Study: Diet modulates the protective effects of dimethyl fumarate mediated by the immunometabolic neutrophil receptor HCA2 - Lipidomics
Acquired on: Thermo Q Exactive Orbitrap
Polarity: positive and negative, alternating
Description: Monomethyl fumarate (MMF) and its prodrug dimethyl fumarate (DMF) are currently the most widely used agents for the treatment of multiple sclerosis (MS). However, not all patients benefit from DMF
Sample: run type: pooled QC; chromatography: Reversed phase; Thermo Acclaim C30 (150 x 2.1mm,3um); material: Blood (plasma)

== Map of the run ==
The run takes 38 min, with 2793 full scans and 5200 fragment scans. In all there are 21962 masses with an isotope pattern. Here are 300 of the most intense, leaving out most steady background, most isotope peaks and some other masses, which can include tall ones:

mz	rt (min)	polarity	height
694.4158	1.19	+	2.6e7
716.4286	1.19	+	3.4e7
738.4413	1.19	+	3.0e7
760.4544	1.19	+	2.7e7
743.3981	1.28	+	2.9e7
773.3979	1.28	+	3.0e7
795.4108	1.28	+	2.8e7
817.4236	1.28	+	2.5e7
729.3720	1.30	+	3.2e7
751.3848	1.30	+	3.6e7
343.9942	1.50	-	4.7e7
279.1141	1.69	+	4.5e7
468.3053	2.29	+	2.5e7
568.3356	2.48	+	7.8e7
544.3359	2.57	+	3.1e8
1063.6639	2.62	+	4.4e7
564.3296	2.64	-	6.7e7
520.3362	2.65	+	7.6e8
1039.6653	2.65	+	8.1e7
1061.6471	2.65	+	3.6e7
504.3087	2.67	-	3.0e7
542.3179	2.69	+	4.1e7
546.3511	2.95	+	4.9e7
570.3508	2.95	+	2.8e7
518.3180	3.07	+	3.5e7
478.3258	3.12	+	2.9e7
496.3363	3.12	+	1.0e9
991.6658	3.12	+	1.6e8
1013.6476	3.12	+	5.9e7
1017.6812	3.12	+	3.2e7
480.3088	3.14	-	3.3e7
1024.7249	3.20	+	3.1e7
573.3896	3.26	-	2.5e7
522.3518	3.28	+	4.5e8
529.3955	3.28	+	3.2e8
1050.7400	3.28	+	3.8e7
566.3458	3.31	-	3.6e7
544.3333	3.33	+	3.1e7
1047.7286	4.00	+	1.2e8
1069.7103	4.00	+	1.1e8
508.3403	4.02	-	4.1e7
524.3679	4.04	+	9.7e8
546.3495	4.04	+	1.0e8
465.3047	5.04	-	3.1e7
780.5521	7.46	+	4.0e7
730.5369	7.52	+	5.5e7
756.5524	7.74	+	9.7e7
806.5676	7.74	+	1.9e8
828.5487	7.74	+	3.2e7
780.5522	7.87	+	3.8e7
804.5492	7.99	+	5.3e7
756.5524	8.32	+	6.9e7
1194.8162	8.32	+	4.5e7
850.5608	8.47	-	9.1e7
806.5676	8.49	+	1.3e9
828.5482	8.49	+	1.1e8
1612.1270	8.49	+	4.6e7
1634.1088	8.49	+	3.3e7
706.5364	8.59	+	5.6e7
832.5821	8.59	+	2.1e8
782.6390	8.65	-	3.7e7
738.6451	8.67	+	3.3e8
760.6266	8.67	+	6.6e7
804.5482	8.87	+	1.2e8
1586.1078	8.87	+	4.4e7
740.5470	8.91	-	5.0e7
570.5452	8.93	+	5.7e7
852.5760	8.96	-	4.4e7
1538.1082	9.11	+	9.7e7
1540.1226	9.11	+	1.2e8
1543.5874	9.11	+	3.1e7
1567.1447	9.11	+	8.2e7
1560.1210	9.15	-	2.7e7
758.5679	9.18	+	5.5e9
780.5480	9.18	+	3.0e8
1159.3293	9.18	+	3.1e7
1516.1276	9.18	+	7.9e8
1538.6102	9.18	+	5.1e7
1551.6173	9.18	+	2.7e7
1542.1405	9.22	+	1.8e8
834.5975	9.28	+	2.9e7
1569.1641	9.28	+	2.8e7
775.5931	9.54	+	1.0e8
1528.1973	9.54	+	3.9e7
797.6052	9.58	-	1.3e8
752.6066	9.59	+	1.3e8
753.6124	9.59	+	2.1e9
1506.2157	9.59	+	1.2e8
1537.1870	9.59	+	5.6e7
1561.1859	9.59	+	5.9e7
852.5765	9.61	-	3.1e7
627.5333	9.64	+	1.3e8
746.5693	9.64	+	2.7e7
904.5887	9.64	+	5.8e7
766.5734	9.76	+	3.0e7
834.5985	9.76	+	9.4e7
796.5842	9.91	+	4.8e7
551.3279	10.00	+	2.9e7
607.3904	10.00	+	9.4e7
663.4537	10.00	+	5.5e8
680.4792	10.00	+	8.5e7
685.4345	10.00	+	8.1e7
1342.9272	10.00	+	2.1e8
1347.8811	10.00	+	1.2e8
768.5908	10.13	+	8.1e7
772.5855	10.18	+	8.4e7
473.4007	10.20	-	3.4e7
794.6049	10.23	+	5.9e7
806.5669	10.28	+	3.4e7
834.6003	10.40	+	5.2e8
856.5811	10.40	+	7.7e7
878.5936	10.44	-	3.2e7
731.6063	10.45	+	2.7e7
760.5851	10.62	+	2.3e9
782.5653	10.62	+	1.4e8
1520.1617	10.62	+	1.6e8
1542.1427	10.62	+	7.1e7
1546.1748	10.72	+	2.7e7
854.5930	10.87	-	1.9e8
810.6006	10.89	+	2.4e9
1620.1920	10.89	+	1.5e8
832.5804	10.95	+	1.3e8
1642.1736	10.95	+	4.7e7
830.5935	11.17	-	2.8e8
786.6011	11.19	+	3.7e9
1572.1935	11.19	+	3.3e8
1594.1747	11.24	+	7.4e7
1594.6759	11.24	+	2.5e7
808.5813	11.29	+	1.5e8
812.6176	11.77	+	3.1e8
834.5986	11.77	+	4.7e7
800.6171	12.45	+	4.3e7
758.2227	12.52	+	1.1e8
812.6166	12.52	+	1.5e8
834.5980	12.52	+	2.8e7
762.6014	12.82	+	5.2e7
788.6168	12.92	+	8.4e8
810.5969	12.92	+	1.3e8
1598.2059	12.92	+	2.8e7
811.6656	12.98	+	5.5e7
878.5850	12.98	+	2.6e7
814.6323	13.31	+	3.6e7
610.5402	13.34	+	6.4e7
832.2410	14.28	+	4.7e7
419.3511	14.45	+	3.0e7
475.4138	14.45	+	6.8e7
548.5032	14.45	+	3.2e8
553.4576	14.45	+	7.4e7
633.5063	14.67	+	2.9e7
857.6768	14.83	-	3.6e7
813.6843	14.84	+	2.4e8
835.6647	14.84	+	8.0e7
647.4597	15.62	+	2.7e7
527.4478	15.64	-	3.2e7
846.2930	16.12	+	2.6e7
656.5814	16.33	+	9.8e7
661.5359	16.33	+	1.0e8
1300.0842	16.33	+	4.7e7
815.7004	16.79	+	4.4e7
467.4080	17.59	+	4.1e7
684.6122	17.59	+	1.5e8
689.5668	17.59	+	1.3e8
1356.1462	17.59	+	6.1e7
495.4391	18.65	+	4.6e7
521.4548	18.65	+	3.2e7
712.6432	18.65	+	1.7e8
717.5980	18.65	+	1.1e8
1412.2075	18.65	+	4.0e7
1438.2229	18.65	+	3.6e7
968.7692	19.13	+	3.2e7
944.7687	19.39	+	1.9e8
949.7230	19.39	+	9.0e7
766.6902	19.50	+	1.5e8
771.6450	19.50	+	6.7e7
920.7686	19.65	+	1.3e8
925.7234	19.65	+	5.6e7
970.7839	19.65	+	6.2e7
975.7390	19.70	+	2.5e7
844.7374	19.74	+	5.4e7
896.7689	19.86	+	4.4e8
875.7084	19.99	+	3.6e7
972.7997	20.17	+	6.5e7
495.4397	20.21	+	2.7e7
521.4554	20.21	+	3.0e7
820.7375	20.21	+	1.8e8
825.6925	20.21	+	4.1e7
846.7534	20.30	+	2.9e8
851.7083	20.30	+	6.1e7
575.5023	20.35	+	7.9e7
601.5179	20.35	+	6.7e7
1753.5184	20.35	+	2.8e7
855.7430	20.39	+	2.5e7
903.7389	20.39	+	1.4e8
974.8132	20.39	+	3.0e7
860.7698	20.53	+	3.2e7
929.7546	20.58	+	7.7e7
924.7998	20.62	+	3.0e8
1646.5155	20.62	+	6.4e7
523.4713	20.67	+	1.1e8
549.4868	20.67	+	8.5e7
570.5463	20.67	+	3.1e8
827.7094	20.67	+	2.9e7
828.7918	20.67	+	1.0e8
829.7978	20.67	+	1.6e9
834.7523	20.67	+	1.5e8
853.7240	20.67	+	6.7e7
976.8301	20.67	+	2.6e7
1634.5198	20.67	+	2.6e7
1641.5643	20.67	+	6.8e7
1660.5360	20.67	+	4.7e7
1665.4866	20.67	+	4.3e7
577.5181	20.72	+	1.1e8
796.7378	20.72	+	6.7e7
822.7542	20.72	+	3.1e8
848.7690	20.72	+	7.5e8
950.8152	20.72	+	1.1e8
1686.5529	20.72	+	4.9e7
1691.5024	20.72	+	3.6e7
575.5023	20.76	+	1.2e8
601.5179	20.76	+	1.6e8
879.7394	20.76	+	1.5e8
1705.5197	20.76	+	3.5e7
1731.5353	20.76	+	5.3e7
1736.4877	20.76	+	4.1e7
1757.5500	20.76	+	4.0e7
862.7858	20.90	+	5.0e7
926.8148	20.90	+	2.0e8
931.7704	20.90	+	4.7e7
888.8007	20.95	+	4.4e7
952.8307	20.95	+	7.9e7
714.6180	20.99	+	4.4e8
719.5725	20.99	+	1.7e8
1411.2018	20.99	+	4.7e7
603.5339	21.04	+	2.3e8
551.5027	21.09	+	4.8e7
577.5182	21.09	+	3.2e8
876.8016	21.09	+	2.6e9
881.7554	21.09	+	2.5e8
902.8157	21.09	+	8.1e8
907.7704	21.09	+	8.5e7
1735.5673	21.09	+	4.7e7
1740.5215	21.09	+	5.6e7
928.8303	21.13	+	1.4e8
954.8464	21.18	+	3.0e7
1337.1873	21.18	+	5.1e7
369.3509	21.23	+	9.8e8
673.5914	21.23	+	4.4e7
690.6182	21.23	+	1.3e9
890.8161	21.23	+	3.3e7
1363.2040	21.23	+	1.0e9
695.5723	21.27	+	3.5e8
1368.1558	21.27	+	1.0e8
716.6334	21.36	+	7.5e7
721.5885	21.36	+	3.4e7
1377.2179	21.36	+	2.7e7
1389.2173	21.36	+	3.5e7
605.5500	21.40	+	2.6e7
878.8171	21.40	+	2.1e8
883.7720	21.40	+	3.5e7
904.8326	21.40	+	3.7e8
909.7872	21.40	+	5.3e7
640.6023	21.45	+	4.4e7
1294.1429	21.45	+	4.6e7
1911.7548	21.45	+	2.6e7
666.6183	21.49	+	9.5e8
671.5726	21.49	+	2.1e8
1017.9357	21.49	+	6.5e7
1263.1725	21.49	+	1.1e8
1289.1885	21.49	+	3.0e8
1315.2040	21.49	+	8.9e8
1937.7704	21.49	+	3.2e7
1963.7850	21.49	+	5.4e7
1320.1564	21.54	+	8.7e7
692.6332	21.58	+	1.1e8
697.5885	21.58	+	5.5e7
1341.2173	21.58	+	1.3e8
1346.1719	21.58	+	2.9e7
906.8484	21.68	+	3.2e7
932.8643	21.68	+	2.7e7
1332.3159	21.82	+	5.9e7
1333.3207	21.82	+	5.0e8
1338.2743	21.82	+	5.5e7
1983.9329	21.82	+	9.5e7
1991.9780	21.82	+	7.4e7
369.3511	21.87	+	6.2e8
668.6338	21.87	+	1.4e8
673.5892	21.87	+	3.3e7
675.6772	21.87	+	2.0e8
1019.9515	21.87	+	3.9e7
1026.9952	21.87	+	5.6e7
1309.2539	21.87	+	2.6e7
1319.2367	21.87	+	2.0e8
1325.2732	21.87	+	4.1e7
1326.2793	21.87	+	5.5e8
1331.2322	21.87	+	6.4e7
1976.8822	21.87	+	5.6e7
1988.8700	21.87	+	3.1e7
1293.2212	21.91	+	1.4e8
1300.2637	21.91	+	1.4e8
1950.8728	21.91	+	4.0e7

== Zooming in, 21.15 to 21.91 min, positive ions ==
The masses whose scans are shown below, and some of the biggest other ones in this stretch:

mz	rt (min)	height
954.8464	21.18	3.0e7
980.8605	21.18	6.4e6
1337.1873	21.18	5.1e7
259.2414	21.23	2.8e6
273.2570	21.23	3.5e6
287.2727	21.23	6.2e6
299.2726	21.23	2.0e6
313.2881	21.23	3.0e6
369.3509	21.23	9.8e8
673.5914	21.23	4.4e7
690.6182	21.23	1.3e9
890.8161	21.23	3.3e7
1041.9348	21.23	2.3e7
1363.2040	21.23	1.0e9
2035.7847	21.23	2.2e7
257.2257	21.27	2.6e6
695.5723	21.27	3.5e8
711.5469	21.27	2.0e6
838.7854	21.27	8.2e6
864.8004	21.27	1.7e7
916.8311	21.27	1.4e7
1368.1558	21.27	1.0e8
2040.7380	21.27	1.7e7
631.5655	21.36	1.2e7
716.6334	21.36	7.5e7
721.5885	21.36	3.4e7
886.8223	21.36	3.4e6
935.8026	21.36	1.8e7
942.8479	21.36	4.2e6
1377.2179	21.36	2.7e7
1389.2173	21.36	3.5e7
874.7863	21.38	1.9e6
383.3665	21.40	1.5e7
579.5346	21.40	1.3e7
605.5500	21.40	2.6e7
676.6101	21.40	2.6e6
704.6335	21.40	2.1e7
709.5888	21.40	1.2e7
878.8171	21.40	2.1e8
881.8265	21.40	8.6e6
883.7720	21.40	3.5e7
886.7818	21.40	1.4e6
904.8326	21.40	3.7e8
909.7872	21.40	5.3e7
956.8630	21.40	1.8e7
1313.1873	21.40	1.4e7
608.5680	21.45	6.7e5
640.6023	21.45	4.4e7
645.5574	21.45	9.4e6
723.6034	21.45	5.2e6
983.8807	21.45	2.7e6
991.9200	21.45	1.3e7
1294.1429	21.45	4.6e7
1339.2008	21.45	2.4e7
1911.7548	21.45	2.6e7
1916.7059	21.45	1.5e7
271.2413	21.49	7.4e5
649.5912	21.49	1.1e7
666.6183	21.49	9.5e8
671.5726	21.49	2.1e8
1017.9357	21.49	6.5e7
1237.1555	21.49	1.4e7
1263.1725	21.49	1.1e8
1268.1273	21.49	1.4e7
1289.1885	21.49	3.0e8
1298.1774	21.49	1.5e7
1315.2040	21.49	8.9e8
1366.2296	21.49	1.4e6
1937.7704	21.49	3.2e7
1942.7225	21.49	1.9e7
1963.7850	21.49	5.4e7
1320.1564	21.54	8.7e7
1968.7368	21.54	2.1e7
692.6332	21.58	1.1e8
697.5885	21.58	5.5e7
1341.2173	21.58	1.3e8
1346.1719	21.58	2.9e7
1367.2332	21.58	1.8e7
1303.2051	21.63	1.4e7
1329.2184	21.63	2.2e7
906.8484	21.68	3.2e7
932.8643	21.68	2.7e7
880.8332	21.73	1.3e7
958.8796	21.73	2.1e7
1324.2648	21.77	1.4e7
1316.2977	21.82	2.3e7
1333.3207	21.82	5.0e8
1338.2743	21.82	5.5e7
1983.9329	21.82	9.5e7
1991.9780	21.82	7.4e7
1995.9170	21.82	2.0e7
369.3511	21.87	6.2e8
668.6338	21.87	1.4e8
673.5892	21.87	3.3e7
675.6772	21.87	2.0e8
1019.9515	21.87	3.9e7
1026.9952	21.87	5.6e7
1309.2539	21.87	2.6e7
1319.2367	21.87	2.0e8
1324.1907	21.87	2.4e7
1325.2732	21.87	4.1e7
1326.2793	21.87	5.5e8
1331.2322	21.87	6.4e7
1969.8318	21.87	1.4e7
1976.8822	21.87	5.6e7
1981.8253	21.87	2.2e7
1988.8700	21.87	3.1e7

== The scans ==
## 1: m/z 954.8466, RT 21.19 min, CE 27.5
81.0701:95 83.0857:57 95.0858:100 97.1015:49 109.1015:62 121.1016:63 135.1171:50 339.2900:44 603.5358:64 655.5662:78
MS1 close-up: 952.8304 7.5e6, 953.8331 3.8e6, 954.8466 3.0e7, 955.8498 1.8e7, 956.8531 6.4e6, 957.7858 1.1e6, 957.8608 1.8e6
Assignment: Peaks explained: 655.5662 C43H75O4+, 603.5358 C39H71O4+, 121.1016 C9H13+, 109.1015 C8H13+, 95.0858 C7H11+, 81.0701 C6H9+. triacylglycerol; TG 58:5; C61H108O6; [M+NH4]+. Sum composition; the individual chains are not resolved.

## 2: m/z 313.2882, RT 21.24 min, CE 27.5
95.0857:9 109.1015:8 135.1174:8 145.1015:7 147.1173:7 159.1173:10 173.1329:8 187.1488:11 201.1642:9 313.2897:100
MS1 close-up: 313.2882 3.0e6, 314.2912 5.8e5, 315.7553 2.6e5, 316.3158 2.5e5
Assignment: Assigned ions: 201.1642 C15H21+, 187.1488 C14H19+, 173.1329 C13H17+, 159.1173 C12H15+, 109.1015 C8H13+, 95.0857 C7H11+. The ion is C23H37+. Estimated probability 0.90.

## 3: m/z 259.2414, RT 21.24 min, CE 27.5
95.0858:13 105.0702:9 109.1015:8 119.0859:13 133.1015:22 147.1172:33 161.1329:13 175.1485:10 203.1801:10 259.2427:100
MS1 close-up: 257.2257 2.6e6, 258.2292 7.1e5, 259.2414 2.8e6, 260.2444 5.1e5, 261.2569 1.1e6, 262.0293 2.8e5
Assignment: Fragment formulas: 161.1329 C12H17+, 147.1172 C11H15+, 133.1015 C10H13+, 95.0858 C7H11+. The ion is C19H31+. Estimated probability 0.95.

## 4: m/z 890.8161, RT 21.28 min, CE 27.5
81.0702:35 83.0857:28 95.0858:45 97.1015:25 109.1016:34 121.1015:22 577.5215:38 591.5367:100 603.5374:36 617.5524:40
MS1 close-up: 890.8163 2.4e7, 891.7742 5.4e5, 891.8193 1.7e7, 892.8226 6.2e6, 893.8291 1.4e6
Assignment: Fragment formulas: 617.5524 C40H73O4+, 591.5367 C38H71O4+, 95.0858 C7H11+. Lipid: TG 53:2 (C56H104O6, [M+NH4]+).

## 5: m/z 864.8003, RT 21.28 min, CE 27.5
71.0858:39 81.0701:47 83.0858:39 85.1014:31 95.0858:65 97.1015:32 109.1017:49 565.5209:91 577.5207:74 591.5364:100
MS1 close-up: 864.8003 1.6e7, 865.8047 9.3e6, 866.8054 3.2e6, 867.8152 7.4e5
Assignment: triacylglycerol; TG 51:1; C54H102O6; [M+NH4]+. Sum composition; the individual chains are not resolved.

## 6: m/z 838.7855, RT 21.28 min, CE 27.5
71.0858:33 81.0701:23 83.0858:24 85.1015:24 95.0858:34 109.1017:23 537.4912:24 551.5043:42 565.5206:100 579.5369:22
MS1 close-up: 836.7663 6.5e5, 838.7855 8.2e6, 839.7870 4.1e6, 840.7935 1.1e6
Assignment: Fragment formulas: 565.5206 C36H69O4+, 551.5043 C35H67O4+, 95.0858 C7H11+, 71.0858 C5H11+. [M+NH4]+ of TG 49:0, C52H100O6 (rule-based lipid annotation). Sum composition; the individual chains are not resolved.

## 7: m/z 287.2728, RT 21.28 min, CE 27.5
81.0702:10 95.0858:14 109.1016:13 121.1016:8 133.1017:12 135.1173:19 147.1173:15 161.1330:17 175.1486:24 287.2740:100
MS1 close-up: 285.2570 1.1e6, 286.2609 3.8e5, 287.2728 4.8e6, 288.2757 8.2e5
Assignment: Peaks explained: 175.1486 C13H19+, 135.1173 C10H15+. The ion is C21H35+. Estimated probability 0.99.

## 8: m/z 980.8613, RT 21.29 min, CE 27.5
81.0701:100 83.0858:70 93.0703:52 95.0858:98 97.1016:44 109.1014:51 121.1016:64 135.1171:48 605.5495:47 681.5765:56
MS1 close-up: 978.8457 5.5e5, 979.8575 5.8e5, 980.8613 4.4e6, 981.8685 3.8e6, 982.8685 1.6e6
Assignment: Assigned product ions: 121.1016 C9H13+, 109.1014 C8H13+, 95.0858 C7H11+, 93.0703 C7H9+, 83.0858 C6H11+, 81.0701 C6H9+. Tentative composition C63H114NO6+.

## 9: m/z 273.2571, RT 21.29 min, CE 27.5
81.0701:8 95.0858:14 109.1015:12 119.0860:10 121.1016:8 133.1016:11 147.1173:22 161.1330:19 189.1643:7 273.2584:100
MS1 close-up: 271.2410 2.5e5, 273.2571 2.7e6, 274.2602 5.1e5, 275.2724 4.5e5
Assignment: Fragments: 161.1330 C12H17+, 147.1173 C11H15+, 95.0858 C7H11+. The ion is C20H33+. Estimated probability 1.00.

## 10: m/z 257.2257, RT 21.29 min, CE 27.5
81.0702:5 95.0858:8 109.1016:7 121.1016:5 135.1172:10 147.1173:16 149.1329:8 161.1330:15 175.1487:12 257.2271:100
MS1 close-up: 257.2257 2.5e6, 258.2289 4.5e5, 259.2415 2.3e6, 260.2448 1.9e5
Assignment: Peaks explained: 175.1487 C13H19+, 161.1330 C12H17+, 147.1173 C11H15+. The ion is C19H29+. Estimated probability 1.00. Likely class: Steroids and steroid derivatives.
Ranked candidates: Androstane-3,17-diol, CC12CCC3C(CCC4CC(O)CCC43C)C1CCC2O as [M+H-2H2O]+ 17% | CC12CCCC1C1CC=C3CC(O)CCC3(C)C1CC2 as [M+H-H2O]+ 9% | CC12CCCC=C1CCC1C2CCC2(C)C(O)CCC12 as [M+H-H2O]+ 9% | none of these 65%

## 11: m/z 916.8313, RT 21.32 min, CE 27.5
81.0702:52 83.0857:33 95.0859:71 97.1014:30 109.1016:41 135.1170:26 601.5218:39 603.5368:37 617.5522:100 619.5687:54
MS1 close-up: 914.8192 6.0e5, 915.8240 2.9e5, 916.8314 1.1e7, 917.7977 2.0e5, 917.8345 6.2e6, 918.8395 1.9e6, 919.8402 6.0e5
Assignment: Assigned product ions: 619.5687 C40H75O4+, 617.5522 C40H73O4+, 95.0859 C7H11+, 81.0702 C6H9+. [M+NH4]+ of TG 55:3, C58H106O6 (rule-based lipid annotation).

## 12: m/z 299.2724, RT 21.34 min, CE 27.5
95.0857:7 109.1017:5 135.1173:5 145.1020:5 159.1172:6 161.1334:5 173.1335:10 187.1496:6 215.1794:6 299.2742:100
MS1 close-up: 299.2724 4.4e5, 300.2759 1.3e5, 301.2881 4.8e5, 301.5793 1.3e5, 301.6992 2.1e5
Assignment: Fragments: 187.1496 C14H19+, 173.1335 C13H17+, 159.1172 C12H15+, 95.0857 C7H11+. The ion is C22H35+. Estimated probability 0.98.

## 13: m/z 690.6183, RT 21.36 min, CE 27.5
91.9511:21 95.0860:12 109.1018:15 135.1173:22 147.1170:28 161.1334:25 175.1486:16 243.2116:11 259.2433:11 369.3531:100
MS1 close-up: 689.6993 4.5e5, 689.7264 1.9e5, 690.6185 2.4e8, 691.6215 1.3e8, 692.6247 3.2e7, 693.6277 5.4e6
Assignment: Peaks explained: 369.3531 C27H45+, 161.1334 C12H17+, 147.1170 C11H15+. [M+NH4]+ of CE 20:4, C47H76O2 (rule-based lipid annotation).

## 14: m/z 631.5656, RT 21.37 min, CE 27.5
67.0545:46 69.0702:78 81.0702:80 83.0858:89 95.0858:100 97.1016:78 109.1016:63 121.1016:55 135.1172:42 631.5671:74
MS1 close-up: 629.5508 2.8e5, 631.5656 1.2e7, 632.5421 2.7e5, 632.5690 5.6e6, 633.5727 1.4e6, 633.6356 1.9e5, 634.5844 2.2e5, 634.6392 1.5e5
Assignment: Ion C41H75O4+, likely [M+H-H2O]+ of C41H76O5; structure open. Estimated probability 0.92.

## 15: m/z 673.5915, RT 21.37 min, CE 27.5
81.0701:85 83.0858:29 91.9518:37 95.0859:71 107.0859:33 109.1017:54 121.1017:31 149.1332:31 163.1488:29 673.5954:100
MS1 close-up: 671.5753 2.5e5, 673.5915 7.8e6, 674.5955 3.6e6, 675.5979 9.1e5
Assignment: Comes out with scan 13, and together they fit one molecule, C47H76O2, as [M+NH4]+ there and [M+H]+ here. Fragment formulas: 95.0859 C7H11+, 81.0701 C6H9+. Probably CE 20:4, C47H76O2, as [M+H]+. Estimated probability 0.81.

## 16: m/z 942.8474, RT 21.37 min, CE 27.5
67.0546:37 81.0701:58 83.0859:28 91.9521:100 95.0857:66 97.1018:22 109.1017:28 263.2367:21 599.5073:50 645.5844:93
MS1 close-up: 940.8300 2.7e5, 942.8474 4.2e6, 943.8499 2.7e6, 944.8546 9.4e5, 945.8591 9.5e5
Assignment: Assigned ions: 645.5844 C42H77O4+, 599.5073 C39H67O4+, 95.0857 C7H11+, 81.0701 C6H9+. Level 3: TG 57:4 | C60H108O6 | [M+NH4]+. Sum composition; the individual chains are not resolved.

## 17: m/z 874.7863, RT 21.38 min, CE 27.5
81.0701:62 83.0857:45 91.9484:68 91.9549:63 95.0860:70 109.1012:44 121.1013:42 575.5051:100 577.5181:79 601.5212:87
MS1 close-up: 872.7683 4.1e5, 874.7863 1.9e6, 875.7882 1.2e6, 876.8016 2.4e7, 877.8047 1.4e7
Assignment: Fragment formulas: 601.5212 C39H69O4+, 577.5181 C37H69O4+, 575.5051 C37H67O4+, 95.0860 C7H11+, 83.0857 C6H11+, 81.0701 C6H9+. Level 3: TG 52:3 | C55H100O6 | [M+NH4]+.

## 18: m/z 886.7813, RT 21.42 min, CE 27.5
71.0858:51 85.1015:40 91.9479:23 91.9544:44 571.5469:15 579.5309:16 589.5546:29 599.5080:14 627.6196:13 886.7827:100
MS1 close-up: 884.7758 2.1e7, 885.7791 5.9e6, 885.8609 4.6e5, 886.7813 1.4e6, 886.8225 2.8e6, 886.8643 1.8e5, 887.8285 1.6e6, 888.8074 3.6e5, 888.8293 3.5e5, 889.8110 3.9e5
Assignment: The ion is C54H105NNaO6+. This ion alone may not settle the call. Estimated probability 0.97.

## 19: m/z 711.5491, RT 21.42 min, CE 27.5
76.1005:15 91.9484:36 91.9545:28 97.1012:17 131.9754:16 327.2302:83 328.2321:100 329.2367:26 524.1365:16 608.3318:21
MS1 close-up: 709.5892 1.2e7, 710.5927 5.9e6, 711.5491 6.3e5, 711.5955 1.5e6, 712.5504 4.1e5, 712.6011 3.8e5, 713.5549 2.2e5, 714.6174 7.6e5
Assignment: Comes out with scan 13, and the two masses fit one molecule, C47H76O2, as [M+NH4]+ there and [M+K]+ here. That would make the ion C47H76KO2+.

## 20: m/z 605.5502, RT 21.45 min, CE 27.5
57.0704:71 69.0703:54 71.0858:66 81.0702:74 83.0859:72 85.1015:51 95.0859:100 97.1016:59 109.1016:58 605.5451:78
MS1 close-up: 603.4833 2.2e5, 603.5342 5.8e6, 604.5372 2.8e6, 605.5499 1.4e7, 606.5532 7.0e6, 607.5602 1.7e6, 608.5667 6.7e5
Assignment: The ion is best explained as C39H73O4+.

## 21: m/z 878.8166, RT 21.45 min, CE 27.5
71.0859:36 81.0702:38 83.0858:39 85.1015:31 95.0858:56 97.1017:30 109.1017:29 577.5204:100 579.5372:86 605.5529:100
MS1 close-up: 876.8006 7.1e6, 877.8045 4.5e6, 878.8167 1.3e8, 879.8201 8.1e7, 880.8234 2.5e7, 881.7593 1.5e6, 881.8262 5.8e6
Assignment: Fragments: 605.5529 C39H73O4+, 579.5372 C37H71O4+, 577.5204 C37H69O4+. Lipid: TG 52:1 (C55H104O6, [M+NH4]+).

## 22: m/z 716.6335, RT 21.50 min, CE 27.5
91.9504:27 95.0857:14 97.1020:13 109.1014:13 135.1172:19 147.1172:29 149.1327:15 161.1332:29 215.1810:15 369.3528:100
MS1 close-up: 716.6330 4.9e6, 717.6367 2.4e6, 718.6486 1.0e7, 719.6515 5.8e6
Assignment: Fragment formulas: 369.3528 C27H45+, 161.1332 C12H17+, 147.1172 C11H15+, 135.1172 C10H15+. Fragments are those of a cholesteryl ester. Mass fits CE 22:5, C49H78O2, as [M+NH4]+. The chain is known only by its carbons and double bonds.

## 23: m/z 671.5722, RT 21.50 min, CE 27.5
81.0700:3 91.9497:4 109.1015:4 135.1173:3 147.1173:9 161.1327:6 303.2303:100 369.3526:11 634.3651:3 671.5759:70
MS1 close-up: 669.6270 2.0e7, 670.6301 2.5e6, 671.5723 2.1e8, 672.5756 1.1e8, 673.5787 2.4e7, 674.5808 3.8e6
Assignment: Assigned ions: 303.2303 C18H32NaO2+, 161.1327 C12H17+, 147.1173 C11H15+, 109.1015 C8H13+. Tentatively the lipid CE 18:2 (C45H76O2, [M+Na]+). Estimated probability 0.57.

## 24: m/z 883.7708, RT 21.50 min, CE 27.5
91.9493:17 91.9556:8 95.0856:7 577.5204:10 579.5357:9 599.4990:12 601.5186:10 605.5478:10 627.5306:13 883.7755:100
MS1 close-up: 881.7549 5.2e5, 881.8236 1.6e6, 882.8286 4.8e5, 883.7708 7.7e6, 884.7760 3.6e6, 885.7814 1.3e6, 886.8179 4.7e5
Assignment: Comes out with scan 21, and together they fit one molecule, C55H104O6, as [M+NH4]+ there and [M+Na]+ here. So this ion is probably C55H104NaO6+.

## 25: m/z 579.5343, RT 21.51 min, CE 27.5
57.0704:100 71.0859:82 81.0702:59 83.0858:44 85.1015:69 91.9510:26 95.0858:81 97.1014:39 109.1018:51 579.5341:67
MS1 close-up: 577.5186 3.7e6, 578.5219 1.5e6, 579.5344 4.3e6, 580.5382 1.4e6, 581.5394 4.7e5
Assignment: Fragments: 109.1018 C8H13+, 95.0858 C7H11+, 85.1015 C6H13+, 81.0702 C6H9+, 71.0859 C5H11+, 57.0704 C4H9+. The ion is C37H71O4+. Estimated probability 1.00. Likely class: Glycerolipids.

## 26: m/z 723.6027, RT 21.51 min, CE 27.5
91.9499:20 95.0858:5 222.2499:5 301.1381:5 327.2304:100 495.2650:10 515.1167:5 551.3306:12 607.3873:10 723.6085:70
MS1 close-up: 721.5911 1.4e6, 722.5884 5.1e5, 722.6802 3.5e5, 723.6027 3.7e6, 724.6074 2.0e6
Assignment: Likely SE 29:1/20:4, CCC=CCC=CCC=CCC=CCCCCCCC(=O)OC1CCC2(C)C(=CCC3C2CCC2(C)C(C(C)CCC(CC)C(C)C)CCC32)C1 or a close isomer (C49H80O2, [M+Na]+). Estimated probability 0.72.

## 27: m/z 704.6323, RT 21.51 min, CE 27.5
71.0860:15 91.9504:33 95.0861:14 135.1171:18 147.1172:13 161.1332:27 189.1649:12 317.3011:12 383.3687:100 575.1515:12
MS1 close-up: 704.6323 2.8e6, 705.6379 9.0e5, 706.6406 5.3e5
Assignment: Peaks explained: 383.3687 C28H47+, 161.1332 C12H17+. Likely SE 28:1/20:4, CCC=CCC=CCC=CCC=CCCCCCCC(=O)OC1CCC2(C)C(=CCC3C2CCC2(C)C(C(C)CCC(C)C(C)C)CCC32)C1 or a close isomer (C48H78O2, [M+NH4]+). Estimated probability 0.87. Likely class: Steroids and steroid derivatives.
Ranked candidates for C48H78O2 [M+NH4]+: SE 28:1/20:4, CCC=CCC=CCC=CCC=CCCCCCCC(=O)OC1CCC2(C)C(=CCC3C2CCC2(C)C(C(C)CCC(C)C(C)C)CCC32)C1 37% | CCC=CCC=CCC=CCC=CCCCCCC(=O)OC1CCC2(C)C(=CCC3C2CCC2(C)C(C(C)CCC(CC)C(C)C)CCC32)C1 3% | none of these 60%

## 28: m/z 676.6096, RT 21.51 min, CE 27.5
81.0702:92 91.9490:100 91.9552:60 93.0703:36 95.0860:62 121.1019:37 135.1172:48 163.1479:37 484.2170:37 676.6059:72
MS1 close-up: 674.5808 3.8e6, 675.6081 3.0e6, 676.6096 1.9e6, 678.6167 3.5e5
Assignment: No confident match or formula.

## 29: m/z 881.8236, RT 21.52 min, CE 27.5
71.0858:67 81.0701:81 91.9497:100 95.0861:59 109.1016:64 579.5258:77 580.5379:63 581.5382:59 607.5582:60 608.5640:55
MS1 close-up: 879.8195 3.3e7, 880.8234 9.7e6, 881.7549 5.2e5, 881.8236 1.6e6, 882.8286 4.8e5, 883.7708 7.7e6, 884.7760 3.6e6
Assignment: Tentative composition C54H109N2O6+. This ion alone may not settle the call. Estimated probability 0.86.

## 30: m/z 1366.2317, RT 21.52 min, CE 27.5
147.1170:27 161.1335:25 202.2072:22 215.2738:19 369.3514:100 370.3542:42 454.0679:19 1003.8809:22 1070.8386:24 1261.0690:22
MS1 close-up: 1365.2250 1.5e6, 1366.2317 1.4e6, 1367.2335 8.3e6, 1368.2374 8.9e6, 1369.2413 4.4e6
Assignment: Unassigned.

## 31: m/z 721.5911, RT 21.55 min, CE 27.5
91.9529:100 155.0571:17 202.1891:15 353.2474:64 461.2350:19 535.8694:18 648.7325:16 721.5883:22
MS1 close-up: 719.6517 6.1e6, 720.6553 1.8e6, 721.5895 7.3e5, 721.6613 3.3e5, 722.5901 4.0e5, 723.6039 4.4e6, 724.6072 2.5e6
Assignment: Appears at about the same time as scan 22, and together they fit one molecule, C49H78O2, as [M+NH4]+ there and [M+Na]+ here. So this ion is probably C49H78NaO2+.

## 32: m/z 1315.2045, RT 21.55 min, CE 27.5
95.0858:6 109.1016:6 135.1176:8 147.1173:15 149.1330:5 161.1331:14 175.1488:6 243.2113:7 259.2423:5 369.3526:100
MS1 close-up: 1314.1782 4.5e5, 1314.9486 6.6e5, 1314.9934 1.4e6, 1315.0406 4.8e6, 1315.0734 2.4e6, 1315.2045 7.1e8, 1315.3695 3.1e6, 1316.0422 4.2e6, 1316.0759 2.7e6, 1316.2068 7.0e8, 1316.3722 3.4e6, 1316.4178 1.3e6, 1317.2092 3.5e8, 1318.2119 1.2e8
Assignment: [2M+NH4]+ of CE 18:2, C45H76O2. This ion alone may not settle the call. Estimated probability 0.91.

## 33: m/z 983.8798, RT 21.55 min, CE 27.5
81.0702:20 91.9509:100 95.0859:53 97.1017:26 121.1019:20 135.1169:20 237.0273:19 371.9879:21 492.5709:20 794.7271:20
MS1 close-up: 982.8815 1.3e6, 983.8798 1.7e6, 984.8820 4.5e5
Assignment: The ion is C63H116NO6+. What was isolated is the M+1 isotope of that ion.

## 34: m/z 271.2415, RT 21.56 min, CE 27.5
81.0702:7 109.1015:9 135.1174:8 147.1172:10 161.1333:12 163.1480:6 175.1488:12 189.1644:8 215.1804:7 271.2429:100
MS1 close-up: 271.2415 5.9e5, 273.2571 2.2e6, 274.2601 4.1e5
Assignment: Fragments: 175.1488 C13H19+, 161.1333 C12H17+, 147.1172 C11H15+, 109.1015 C8H13+. The ion is C20H31+. Estimated probability 1.00.

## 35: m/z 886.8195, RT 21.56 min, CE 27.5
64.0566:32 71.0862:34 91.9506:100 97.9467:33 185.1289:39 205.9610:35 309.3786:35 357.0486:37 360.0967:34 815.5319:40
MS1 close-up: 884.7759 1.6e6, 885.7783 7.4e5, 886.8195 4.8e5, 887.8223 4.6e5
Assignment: The ion is C57H108NO5+. This scan alone may not settle the call. Some main peaks are unassigned, so the spectrum may be mixed.

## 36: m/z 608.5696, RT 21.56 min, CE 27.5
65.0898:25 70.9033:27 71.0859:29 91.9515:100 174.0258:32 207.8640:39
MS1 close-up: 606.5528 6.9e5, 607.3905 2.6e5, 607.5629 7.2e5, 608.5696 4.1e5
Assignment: Tentative composition C39H75O4+. What was isolated is the M+1 isotope of that ion.

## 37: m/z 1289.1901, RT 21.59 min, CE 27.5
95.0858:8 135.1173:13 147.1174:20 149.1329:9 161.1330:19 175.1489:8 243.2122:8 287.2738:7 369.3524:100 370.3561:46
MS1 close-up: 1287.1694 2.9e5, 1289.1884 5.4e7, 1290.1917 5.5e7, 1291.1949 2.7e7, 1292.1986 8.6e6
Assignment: Unassigned.

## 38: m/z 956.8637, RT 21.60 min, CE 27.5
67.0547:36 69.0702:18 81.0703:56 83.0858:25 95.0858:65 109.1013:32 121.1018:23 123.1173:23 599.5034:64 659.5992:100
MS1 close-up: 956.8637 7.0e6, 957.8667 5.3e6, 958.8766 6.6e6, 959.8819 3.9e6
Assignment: Fragment formulas: 659.5992 C43H79O4+, 599.5034 C39H67O4+, 95.0858 C7H11+, 81.0703 C6H9+. triacylglycerol; TG 58:4; C61H110O6; [M+NH4]+.

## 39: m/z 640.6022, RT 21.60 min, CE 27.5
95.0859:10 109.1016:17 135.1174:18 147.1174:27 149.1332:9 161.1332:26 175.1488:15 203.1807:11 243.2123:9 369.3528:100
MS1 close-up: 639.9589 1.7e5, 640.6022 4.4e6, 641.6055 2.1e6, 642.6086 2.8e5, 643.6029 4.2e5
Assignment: Assigned product ions: 369.3528 C27H45+, 175.1488 C13H19+, 161.1332 C12H17+, 147.1174 C11H15+, 135.1174 C10H15+, 109.1016 C8H13+. Level 3: CE 16:1 | C43H74O2 | [M+NH4]+. The chain is known only by its carbons and double bonds.

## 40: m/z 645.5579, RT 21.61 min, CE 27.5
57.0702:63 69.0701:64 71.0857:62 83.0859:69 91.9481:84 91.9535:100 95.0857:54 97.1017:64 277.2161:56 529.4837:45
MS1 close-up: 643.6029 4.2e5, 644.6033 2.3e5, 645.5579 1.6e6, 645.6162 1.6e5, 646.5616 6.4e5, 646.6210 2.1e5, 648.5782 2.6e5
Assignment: Appears at about the same time as scan 39, and together they fit one molecule, C43H74O2, as [M+NH4]+ there and [M+Na]+ here. That would make the ion C43H74NaO2+.

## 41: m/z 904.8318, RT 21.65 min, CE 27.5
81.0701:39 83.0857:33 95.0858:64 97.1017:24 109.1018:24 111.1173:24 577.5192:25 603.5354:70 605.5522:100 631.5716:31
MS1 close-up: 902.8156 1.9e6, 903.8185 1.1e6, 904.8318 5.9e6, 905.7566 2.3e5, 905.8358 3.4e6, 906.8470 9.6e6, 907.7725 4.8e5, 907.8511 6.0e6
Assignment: Assigned ions: 605.5522 C39H73O4+, 603.5354 C39H71O4+, 95.0858 C7H11+. triacylglycerol; TG 54:2; C57H106O6; [M+NH4]+.

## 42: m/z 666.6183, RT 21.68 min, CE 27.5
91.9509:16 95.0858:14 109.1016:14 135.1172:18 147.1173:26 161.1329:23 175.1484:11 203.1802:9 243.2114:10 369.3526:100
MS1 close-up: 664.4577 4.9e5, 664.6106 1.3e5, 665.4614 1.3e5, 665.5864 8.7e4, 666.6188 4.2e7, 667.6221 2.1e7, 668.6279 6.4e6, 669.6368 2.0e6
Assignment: Comes out with scan 32, and together they fit one molecule, C45H76O2, as [2M+NH4]+ there and [M+NH4]+ here. cholesteryl ester; CE 18:2; C45H76O2; [M+NH4]+.

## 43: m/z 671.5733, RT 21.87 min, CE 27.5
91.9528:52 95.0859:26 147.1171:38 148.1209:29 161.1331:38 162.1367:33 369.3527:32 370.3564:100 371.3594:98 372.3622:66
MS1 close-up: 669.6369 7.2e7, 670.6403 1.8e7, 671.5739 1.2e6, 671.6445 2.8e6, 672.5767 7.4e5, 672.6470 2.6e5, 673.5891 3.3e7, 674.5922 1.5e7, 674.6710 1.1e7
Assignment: [M+Na]+ of CE 18:2, C45H76O2. This ion alone may not settle the call. Estimated probability 0.91.

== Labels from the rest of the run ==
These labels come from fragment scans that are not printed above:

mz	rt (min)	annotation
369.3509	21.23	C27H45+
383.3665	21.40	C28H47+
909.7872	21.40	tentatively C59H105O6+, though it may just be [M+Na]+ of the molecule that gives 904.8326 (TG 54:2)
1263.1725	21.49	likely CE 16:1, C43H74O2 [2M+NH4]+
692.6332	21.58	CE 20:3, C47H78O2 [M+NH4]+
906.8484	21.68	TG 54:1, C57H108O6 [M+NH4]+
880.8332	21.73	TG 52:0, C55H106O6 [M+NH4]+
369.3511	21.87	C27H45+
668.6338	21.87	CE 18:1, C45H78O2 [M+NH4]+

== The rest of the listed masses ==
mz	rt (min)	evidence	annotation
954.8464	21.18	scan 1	TG 58:5, C61H108O6 [M+NH4]+
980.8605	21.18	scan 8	tentatively C63H114NO6+
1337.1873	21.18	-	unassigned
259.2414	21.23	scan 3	C19H31+
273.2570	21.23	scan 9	C20H33+
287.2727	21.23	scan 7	C21H35+
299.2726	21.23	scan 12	C22H35+
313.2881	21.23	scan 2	C23H37+
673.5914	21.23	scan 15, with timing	probably [M+H]+ of the molecule that gives 690.6182 (CE 20:4)
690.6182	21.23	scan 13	CE 20:4, C47H76O2 [M+NH4]+
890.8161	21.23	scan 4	TG 53:2, C56H104O6 [M+NH4]+
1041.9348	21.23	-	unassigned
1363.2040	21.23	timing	probably [2M+NH4]+ of the molecule that gives 690.6182 (CE 20:4)
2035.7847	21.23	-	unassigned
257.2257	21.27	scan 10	C19H29+
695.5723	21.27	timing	probably [M+Na]+ of the molecule that gives 690.6182 (CE 20:4)
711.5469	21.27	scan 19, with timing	probably [M+K]+ of the molecule that gives 690.6182 (CE 20:4)
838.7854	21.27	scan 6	TG 49:0, C52H100O6 [M+NH4]+
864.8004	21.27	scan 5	TG 51:1, C54H102O6 [M+NH4]+
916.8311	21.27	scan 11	TG 55:3, C58H106O6 [M+NH4]+
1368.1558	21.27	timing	probably [2M+Na]+ of the molecule that gives 690.6182 (CE 20:4)
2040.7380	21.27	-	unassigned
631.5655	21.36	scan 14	probably C41H76O5 [M+H-H2O]+
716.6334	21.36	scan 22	CE 22:5, C49H78O2 [M+NH4]+
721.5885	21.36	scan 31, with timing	probably [M+Na]+ of the molecule that gives 716.6334 (CE 22:5)
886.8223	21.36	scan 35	probably C57H108NO5+ (the spectrum may be mixed)
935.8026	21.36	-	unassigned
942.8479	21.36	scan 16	TG 57:4, C60H108O6 [M+NH4]+
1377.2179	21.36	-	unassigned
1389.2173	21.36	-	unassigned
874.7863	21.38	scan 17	TG 52:3, C55H100O6 [M+NH4]+
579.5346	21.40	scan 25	C37H71O4+
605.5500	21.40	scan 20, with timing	C39H73O4+, probably an in-source fragment of the molecule that gives 904.8326 (TG 54:2)
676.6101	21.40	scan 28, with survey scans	probably an isotope peak of 675.6077
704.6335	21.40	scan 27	likely SE 28:1/20:4 or an isomer, C48H78O2 [M+NH4]+
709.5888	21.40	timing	probably [M+Na]+ of the molecule that gives 704.6335 (likely SE 28:1/20:4 or an isomer)
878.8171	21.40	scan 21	TG 52:1, C55H104O6 [M+NH4]+
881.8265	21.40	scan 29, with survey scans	probably an isotope peak of 878.8171, and not the ion that its scan alone suggests
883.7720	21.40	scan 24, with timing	probably [M+Na]+ of the molecule that gives 878.8171 (TG 52:1)
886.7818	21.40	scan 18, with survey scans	probably an isotope peak of 883.7720, and not the ion that its scan alone suggests
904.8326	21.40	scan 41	TG 54:2, C57H106O6 [M+NH4]+
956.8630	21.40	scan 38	TG 58:4, C61H110O6 [M+NH4]+
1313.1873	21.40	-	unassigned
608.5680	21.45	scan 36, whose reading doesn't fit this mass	unassigned
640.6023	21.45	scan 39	CE 16:1, C43H74O2 [M+NH4]+
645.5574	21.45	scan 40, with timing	probably [M+Na]+ of the molecule that gives 640.6023 (CE 16:1)
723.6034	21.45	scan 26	likely SE 29:1/20:4 or an isomer, C49H80O2 [M+Na]+
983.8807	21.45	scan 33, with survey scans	probably an isotope peak of 982.8792
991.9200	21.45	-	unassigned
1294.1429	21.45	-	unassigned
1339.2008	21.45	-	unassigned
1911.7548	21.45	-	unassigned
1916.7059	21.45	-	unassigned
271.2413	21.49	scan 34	C20H31+
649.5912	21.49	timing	probably [M+H]+ of the molecule that gives 666.6183 (CE 18:2)
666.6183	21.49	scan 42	CE 18:2, C45H76O2 [M+NH4]+
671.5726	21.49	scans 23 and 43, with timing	probably [M+Na]+ of the molecule that gives 666.6183 (CE 18:2)
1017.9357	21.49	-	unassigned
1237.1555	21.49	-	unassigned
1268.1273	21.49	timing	probably [2M+Na]+ of the molecule that gives 1263.1725 (likely CE 16:1)
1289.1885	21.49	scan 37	unassigned
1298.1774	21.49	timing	probably [2M+H]+ of the molecule that gives 666.6183 (CE 18:2)
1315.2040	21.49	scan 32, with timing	probably [2M+NH4]+ of the molecule that gives 666.6183 (CE 18:2)
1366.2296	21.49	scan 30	unassigned
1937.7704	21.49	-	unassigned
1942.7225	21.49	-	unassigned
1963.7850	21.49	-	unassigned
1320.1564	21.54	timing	probably [2M+Na]+ of the molecule that gives 666.6183 (CE 18:2)
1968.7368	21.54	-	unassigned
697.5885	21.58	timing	probably [M+Na]+ of the molecule that gives 692.6332 (CE 20:3)
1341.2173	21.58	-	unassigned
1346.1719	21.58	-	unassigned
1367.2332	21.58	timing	probably [2M+NH4]+ of the molecule that gives 692.6332 (CE 20:3)
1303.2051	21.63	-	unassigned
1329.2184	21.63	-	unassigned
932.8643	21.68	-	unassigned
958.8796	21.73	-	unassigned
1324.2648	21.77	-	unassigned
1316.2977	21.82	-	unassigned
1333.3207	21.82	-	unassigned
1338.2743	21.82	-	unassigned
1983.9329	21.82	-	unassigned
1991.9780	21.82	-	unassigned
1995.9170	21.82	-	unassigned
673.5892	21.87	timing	probably [M+Na]+ of the molecule that gives 668.6338 (CE 18:1)
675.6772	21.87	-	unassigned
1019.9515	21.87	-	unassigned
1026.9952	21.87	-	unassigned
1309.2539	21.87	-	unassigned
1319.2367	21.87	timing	probably [2M+NH4]+ of the molecule that gives 668.6338 (CE 18:1)
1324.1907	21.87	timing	probably [2M+Na]+ of the molecule that gives 668.6338 (CE 18:1)
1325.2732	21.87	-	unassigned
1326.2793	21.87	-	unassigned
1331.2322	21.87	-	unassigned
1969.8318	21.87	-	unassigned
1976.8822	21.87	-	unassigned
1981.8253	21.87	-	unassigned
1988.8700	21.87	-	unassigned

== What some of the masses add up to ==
- At 21.23 min, 6 masses probably come from one molecule, CE 20:4 (C47H76O2): 690.6182 [M+NH4]+, 673.5914 [M+H]+, 695.5723 [M+Na]+, 711.5469 [M+K]+, 1368.1558 [2M+Na]+ and 1363.2040 [2M+NH4]+.
- At 21.36 min, 2 masses probably come from one molecule, CE 22:5 (C49H78O2): 716.6334 [M+NH4]+ and 721.5885 [M+Na]+.
- At 21.40 min, 2 masses probably come from one molecule, TG 54:2 (C57H106O6): 904.8326 [M+NH4]+ and 605.5500 fragment.
- At 21.40 min, 2 masses probably come from one molecule, TG 52:1 (C55H104O6): 878.8171 [M+NH4]+ and 883.7720 [M+Na]+.
- At 21.40 min, 2 masses probably come from one molecule, likely SE 28:1/20:4 or an isomer (C48H78O2): 704.6335 [M+NH4]+ and 709.5888 [M+Na]+.
- At 21.45 min, 2 masses probably come from one molecule, CE 16:1 (C43H74O2): 640.6023 [M+NH4]+ and 645.5574 [M+Na]+.
- At 21.49 min, 6 masses probably come from one molecule, CE 18:2 (C45H76O2): 666.6183 [M+NH4]+, 649.5912 [M+H]+, 671.5726 [M+Na]+, 1298.1774 [2M+H]+, 1320.1564 [2M+Na]+ and 1315.2040 [2M+NH4]+.
- At 21.49 min, 2 masses probably come from one molecule, likely CE 16:1 (C43H74O2): 1263.1725 [2M+NH4]+ and 1268.1273 [2M+Na]+.
- At 21.58 min, 3 masses probably come from one molecule, CE 20:3 (C47H78O2): 692.6332 [M+NH4]+, 697.5885 [M+Na]+ and 1367.2332 [2M+NH4]+.
- At 21.87 min, 4 masses probably come from one molecule, CE 18:1 (C45H78O2): 668.6338 [M+NH4]+, 673.5892 [M+Na]+, 1324.1907 [2M+Na]+ and 1319.2367 [2M+NH4]+.